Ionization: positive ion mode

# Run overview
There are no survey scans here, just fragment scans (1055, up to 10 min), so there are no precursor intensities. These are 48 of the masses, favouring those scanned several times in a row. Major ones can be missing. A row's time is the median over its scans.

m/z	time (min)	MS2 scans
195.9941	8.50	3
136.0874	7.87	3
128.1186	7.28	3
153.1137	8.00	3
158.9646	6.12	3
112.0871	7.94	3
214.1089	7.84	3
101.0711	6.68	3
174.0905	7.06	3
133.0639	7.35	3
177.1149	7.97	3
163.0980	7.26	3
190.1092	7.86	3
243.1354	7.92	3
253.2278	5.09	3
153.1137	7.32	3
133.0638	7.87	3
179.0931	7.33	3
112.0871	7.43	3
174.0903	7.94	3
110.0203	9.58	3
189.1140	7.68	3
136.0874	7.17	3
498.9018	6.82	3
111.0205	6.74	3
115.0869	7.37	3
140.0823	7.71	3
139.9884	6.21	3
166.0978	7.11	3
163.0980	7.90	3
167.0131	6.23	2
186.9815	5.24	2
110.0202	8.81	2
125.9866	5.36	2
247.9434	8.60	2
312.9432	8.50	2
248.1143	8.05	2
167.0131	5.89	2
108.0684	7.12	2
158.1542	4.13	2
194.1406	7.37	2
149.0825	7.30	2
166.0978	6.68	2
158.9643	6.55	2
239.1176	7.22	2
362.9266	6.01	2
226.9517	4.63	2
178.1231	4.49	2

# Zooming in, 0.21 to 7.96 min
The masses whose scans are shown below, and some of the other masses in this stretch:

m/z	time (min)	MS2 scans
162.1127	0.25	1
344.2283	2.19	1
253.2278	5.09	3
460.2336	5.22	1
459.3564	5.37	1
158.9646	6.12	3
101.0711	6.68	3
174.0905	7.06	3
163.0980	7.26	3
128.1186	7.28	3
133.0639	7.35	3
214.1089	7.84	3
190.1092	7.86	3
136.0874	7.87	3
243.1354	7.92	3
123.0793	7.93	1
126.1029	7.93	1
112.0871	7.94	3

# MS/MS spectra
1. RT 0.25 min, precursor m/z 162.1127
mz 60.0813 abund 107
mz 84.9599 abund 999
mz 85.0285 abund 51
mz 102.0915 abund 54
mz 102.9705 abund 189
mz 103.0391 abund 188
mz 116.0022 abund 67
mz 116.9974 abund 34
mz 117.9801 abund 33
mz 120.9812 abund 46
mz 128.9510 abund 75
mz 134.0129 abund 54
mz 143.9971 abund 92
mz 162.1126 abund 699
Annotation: Precursor loses C3H9N to 103.0391. Assigned ions: 103.0391 C4H7O3+, 102.0915 C5H12NO+, 85.0285 C4H5O2+, 60.0813 C3H10N+. Composition C7H16NO3+; not identified further. Much of the strong signal is not assigned to this ion.

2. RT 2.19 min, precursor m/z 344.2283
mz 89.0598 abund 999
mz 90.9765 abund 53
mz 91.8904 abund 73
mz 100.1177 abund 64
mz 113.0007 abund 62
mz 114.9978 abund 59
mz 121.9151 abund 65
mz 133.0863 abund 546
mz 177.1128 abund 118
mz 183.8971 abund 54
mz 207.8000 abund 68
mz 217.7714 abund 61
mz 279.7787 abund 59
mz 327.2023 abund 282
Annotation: Precursor loses NH3 to 327.2023. [M+NH4]+ of C14H30O8; best candidate, uncertain: heptaethylene glycol, OCCOCCOCCOCCOCCOCCOCCO. Another ion of the same compound would help confirm this. Estimated probability 0.58.

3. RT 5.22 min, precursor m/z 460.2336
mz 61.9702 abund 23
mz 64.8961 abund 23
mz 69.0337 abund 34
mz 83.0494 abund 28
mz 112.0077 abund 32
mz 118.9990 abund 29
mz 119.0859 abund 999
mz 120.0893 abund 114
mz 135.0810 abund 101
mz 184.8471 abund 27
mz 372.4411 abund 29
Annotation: Fragment formulas: 135.0810 C9H11O+, 119.0859 C9H11+. Tentative composition C25H34NO7+. Estimated probability 0.77.

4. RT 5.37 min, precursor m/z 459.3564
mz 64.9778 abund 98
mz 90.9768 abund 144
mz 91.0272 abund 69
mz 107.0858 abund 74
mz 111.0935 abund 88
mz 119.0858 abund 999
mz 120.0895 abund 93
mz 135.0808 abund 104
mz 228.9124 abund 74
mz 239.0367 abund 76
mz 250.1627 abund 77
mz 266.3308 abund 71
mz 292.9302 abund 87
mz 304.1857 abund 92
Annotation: By mass alone: 135.0808 C9H11O+, 119.0858 C9H11+, 107.0858 C8H11+.

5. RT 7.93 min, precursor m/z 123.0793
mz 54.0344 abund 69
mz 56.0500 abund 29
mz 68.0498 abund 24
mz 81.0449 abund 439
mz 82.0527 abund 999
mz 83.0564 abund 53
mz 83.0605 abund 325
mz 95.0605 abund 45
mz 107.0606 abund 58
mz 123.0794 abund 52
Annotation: By mass alone: 107.0606 C6H7N2+, 83.0605 C4H7N2+, 81.0449 C4H5N2+, 54.0344 C3H4N+.

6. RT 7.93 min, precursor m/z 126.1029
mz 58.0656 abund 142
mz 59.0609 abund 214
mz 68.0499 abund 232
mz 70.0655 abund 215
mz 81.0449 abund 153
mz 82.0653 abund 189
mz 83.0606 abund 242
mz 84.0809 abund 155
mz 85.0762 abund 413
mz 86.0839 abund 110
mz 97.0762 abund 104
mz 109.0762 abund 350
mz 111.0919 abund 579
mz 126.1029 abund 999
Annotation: Precursor loses NH3 to 109.0762, C2H7N to 81.0449. Fragment formulas: 109.0762 C6H9N2+, 85.0762 C4H9N2+, 83.0606 C4H7N2+, 70.0655 C4H8N+, 68.0499 C4H6N+, 59.0609 C2H7N2+. Composition C6H12N3+; not identified further. Estimated probability 1.00.

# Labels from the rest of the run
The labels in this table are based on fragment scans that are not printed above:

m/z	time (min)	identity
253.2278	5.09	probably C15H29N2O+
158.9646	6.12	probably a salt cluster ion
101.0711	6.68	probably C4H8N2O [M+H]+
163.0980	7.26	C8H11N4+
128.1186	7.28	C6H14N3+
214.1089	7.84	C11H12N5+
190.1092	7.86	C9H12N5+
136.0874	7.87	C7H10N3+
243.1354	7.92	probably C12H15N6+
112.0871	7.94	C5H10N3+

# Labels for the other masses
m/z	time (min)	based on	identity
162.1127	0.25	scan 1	probably C7H16NO3+ (the spectrum may be mixed)
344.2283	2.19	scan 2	tentatively heptaethylene glycol, C14H30O8 [M+NH4]+, usually a lab contaminant
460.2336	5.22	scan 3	tentatively C25H34NO7+
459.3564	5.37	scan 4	no label
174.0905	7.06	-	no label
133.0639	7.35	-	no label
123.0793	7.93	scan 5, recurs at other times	no label (perhaps background, or a peak's tail)
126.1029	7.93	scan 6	C6H12N3+